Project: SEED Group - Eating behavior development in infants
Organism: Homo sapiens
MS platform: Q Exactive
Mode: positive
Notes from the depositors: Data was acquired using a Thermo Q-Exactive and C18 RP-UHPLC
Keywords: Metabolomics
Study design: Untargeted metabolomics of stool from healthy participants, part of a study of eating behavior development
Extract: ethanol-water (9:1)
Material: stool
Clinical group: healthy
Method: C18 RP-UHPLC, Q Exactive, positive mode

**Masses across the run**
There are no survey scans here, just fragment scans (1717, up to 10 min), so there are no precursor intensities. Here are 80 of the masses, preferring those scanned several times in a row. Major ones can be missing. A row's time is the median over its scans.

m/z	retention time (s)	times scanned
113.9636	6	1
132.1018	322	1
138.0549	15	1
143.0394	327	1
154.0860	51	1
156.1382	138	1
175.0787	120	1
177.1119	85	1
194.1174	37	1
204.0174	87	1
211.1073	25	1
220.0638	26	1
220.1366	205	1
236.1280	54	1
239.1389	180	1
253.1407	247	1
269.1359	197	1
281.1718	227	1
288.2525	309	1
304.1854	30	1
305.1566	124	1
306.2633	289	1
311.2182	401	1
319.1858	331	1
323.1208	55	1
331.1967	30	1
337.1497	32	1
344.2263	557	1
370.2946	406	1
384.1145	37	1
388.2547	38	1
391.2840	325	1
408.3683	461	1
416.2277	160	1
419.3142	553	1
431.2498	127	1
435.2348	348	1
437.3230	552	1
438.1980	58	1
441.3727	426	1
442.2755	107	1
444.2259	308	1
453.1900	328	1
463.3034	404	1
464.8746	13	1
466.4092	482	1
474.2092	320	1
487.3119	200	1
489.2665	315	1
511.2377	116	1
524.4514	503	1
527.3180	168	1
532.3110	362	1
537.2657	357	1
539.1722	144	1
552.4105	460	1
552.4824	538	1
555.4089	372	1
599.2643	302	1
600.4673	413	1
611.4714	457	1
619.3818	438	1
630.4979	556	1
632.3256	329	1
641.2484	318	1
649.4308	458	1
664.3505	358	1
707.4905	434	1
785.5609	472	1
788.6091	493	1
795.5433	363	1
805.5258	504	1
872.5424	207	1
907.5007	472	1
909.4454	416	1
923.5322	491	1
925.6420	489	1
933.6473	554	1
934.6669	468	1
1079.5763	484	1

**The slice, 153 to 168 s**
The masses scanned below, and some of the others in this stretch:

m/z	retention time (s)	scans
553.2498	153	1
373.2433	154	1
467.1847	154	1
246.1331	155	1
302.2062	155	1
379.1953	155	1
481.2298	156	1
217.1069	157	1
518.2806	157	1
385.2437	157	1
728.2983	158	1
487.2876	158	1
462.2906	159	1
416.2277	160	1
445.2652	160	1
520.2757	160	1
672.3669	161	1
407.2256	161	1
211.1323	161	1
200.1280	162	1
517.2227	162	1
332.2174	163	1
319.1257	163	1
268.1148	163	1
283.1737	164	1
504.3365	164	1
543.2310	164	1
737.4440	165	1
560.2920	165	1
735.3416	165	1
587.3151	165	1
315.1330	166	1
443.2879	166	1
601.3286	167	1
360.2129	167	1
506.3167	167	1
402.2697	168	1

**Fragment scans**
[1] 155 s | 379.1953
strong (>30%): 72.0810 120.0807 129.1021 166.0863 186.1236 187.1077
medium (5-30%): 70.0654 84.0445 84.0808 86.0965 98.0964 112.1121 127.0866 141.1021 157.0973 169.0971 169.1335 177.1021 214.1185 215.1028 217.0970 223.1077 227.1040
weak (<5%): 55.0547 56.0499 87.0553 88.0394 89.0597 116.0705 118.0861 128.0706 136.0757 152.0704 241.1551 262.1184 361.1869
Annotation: Fragments: 186.1236 C8H16N3O2+, 120.0807 C8H10N+, 72.0810 C4H10N+. Likely formula C18H26N4O5 ([M+H]+, ion C18H27N4O5+). Confidence 0.90.

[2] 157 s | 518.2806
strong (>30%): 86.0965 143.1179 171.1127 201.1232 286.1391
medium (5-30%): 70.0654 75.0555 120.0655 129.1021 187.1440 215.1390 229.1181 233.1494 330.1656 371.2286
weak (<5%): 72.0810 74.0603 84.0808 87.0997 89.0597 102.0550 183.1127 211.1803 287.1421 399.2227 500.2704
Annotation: Peaks explained: 286.1391 C12H20N3O5+, 171.1127 C8H15N2O2+, 143.1179 C7H15N2O+, 86.0965 C5H12N+. Likely formula C22H39N5O9 ([M+H]+, ion C22H40N5O9+). Confidence 0.94. Class: Carboxylic acids and derivatives.

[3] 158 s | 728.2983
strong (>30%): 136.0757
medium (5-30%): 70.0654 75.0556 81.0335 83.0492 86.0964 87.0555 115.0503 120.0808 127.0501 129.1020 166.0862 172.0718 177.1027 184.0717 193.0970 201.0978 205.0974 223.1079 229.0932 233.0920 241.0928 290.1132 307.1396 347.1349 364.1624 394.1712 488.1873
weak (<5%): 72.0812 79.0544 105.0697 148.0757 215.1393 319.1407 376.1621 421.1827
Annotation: Fragments: 223.1079 C11H15N2O3+, 166.0862 C9H12NO2+, 136.0757 C8H10NO+, 120.0808 C8H10N+. Likely formula C32H41N9O11 ([M+H]+, ion C32H42N9O11+). Confidence 0.79. Class: Polypeptides.
Ranked candidates for C32H41N9O11 [M+H]+: NC(=O)CC(N)C(=O)NC(CC(N)=O)C(=O)NC(CC(N)=O)C(=O)NCC(=O)NC(Cc1ccc(O)cc1)C(=O)NC(Cc1ccccc1)C(=O)O (in silico), p=13%; something else, p=87%

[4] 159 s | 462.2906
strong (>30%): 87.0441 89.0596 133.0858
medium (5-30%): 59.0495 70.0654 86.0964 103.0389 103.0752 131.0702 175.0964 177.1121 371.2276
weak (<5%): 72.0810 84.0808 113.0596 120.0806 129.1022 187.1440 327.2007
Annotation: Fragments: 89.0596 C4H9O2+, 87.0441 C4H7O2+. [M+NH4]+ of C19H40O11; a weak lead is OCCOCCOCCOCCOCCOCCOCCOCCOCCOCO or something close to it. Confidence 0.51.

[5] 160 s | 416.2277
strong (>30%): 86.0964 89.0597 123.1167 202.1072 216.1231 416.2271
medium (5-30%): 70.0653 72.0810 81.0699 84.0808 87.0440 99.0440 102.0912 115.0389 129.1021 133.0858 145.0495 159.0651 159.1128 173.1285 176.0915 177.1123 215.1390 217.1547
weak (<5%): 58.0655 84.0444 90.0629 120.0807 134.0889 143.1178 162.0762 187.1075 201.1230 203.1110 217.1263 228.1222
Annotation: Fragment formulas: 216.1231 C10H18NO4+, 202.1072 C9H16NO4+. Likely formula C20H33NO8 ([M+H]+, ion C20H34NO8+). Confidence 0.93.

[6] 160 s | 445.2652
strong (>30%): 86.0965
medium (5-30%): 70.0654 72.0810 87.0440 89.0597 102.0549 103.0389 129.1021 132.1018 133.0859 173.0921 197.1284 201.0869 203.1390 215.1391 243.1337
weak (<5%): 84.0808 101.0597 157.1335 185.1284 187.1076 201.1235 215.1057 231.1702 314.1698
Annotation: Comes out with scan 4, and the two masses fit one molecule, C19H40O11, as [M+NH4]+ there and [M+H]+ here. Going by this scan only: Fragment formulas: 243.1337 C11H19N2O4+, 215.1391 C10H19N2O3+, 203.1390 C9H19N2O3+, 89.0597 C4H9O2+, 86.0965 C5H12N+, 72.0810 C4H10N+. Likely formula C20H36N4O7 ([M+H]+, ion C20H37N4O7+). Confidence 0.91.
Ranked candidates for C20H36N4O7 [M+H]+: CCC(C)C(NC(=O)C(C)NC(=O)C(CCC(=O)O)NC(=O)C(N)CC(C)C)C(=O)O (in silico), p=10%; something else, p=90%

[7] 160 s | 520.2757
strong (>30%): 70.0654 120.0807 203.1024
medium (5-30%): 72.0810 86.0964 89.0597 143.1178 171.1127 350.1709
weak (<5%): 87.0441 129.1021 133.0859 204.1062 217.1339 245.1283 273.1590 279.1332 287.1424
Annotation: Fragments: 203.1024 C8H15N2O4+, 143.1178 C7H15N2O+, 120.0807 C8H10N+, 70.0654 C4H8N+. Likely formula C25H37N5O7 ([M+H]+, ion C25H38N5O7+). Confidence 0.98. Class: Polypeptides.
Ranked candidates for C25H37N5O7 [M+H]+: CC(N)C(=O)NC(C(=O)NC(Cc1ccccc1)C(=O)N1CCCC1C(=O)NC(CO)C(=O)O)C(C)C (in silico), p=14%; something else, p=86%

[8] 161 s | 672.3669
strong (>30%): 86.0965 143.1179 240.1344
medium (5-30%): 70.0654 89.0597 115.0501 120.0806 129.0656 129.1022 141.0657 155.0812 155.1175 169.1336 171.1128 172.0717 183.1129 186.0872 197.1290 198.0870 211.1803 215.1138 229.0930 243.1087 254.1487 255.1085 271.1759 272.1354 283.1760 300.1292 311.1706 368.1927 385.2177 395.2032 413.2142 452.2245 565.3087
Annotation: Fragments with one fitting formula: 171.1128 C8H15N2O2+, 169.1336 C9H17N2O+, 143.1179 C7H15N2O+, 86.0965 C5H12N+, 70.0654 C4H8N+. Commonly read as 86.0965 (leucine or isoleucine immonium), 70.0654 (proline immonium), though other structures fit. Formula: undetermined. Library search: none.

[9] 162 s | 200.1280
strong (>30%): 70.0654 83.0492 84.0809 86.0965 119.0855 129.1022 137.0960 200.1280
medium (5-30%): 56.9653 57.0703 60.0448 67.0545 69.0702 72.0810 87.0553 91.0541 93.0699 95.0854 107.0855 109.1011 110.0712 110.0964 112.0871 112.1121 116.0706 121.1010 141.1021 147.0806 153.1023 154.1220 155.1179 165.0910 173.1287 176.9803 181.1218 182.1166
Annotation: Peaks explained: 137.0960 C9H13O+, 119.0855 C9H11+, 95.0854 C7H11+, 93.0699 C7H9+, 83.0492 C5H7O+, 57.0703 C4H9+. Composition C10H18NO3+; not identified further. Confidence 1.00.

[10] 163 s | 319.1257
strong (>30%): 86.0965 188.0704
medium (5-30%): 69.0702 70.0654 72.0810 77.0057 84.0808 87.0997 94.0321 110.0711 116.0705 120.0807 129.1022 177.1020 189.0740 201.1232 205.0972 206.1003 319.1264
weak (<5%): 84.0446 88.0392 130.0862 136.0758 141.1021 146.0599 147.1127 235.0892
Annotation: Fragments with one fitting formula: 120.0807 C8H10N+, 116.0705 C5H10NO2+, 86.0965 C5H12N+, 84.0808 C5H10N+, 70.0654 C4H8N+. Commonly read as 120.0807 (phenylalanine immonium), 86.0965 (leucine or isoleucine immonium), 84.0808 (lysine or pipecolate immonium), though other structures fit. Ranked ion formulas (unconfirmed): C14H20N2NaO5+ 0.09. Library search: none.

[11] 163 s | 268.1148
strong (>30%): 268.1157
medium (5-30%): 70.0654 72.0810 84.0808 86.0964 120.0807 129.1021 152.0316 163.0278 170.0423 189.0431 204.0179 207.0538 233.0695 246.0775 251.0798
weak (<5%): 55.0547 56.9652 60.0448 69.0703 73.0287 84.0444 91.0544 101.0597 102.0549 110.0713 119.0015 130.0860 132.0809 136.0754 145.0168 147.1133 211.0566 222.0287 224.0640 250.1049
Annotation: Composition C11H19NNaO5+; not identified further. Another ion of the same compound would help confirm this. Confidence 0.95.

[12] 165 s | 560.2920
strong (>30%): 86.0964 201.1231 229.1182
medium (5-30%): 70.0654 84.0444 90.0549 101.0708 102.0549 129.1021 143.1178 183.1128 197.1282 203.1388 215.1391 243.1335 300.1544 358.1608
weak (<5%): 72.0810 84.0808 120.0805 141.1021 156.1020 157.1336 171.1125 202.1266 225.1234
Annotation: Fragment formulas: 229.1182 C10H17N2O4+, 201.1231 C9H17N2O3+, 86.0964 C5H12N+. Likely formula C24H41N5O10 ([M+H]+, ion C24H42N5O10+). Confidence 0.98.

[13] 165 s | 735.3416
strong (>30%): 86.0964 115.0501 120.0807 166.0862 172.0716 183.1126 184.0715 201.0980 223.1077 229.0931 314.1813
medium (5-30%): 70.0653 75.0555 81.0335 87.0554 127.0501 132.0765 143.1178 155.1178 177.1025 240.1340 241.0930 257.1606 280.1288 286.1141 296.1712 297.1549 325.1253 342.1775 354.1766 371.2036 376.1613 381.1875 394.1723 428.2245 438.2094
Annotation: Fragments with one fitting formula: 172.0716 C6H10N3O3+, 127.0501 C5H7N2O2+, 120.0807 C8H10N+, 115.0501 C4H7N2O2+, 86.0964 C5H12N+. Commonly read as 120.0807 (phenylalanine immonium), though other structures fit. Formula: undetermined. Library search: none.

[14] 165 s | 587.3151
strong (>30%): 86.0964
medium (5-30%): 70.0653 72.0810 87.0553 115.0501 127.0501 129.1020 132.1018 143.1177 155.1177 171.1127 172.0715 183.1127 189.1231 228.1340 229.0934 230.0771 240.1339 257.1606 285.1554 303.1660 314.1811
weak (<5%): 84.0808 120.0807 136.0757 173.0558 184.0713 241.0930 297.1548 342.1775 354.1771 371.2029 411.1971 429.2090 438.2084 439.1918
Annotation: Fragments with one fitting formula: 143.1177 C7H15N2O+, 132.1018 C6H14NO2+, 115.0501 C4H7N2O2+, 86.0964 C5H12N+, 70.0653 C4H8N+. Commonly read as 70.0653 (proline immonium), though other structures fit. Formula: undetermined. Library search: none.

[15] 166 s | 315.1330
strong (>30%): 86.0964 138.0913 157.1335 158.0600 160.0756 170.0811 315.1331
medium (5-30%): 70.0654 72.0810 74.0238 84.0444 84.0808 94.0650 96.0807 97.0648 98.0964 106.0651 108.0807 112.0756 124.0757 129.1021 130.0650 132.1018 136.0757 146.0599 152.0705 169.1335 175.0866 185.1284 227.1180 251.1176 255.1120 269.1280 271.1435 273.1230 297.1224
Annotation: Fragments: 170.0811 C8H12NO3+, 158.0600 C10H8NO+, 86.0964 C5H12N+. Likely formula C17H18N2O4 ([M+H]+, ion C17H19N2O4+). Confidence 0.83.

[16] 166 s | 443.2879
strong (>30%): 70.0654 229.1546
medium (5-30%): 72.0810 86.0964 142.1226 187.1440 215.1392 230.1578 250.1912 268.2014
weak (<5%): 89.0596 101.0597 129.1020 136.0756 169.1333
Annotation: Peaks explained: 229.1546 C11H21N2O3+, 86.0964 C5H12N+, 72.0810 C4H10N+, 70.0654 C4H8N+. Likely formula C21H38N4O6 ([M+H]+, ion C21H39N4O6+). Confidence 0.96.

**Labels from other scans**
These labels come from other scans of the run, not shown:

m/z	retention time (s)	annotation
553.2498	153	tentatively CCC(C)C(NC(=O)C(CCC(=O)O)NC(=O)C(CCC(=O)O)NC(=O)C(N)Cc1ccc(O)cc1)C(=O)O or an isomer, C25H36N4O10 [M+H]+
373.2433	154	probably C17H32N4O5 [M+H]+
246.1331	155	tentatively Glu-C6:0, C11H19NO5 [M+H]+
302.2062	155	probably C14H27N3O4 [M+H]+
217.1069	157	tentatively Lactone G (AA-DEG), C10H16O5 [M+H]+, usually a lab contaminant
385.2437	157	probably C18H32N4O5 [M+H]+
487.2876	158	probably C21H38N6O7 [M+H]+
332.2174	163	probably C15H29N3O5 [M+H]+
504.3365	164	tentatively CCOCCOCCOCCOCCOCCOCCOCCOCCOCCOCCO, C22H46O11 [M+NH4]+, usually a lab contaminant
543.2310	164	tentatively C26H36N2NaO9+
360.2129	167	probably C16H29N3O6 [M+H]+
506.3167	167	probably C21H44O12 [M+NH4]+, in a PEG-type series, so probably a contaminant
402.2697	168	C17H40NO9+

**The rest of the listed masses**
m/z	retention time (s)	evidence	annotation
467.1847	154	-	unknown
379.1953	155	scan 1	probably C18H26N4O5 [M+H]+
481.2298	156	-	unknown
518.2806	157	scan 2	probably C22H39N5O9 [M+H]+
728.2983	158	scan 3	probably C32H41N9O11 [M+H]+
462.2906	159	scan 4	tentatively OCCOCCOCCOCCOCCOCCOCCOCCOCCOCO or an isomer, C19H40O11 [M+NH4]+, usually a lab contaminant
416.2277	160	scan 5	probably C20H33NO8 [M+H]+
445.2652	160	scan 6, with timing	probably C20H36N4O7 [M+H]+, though it may just be [M+H]+ of the molecule that gives 462.2906 (tentatively OCCOCCOCCOCCOCCOCCOCCOCCOCCOCO or an isomer), usually a lab contaminant
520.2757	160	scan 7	probably C25H37N5O7 [M+H]+
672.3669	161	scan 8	unknown
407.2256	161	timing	probably [M+Na]+ of the molecule that gives 385.2437 (C18H32N4O5)
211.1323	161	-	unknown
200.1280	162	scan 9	C10H18NO3+
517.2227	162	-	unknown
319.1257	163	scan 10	unknown
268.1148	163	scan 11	probably C11H19NNaO5+
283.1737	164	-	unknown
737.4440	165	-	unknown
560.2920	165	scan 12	probably C24H41N5O10 [M+H]+
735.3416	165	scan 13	unknown
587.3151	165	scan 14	unknown
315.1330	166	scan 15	probably C17H18N2O4 [M+H]+
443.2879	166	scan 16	probably C21H38N4O6 [M+H]+
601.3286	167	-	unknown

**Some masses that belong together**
- At 157 s, 2 masses probably come from one molecule, C18H32N4O5: 385.2437 [M+H]+ and 407.2256 [M+Na]+.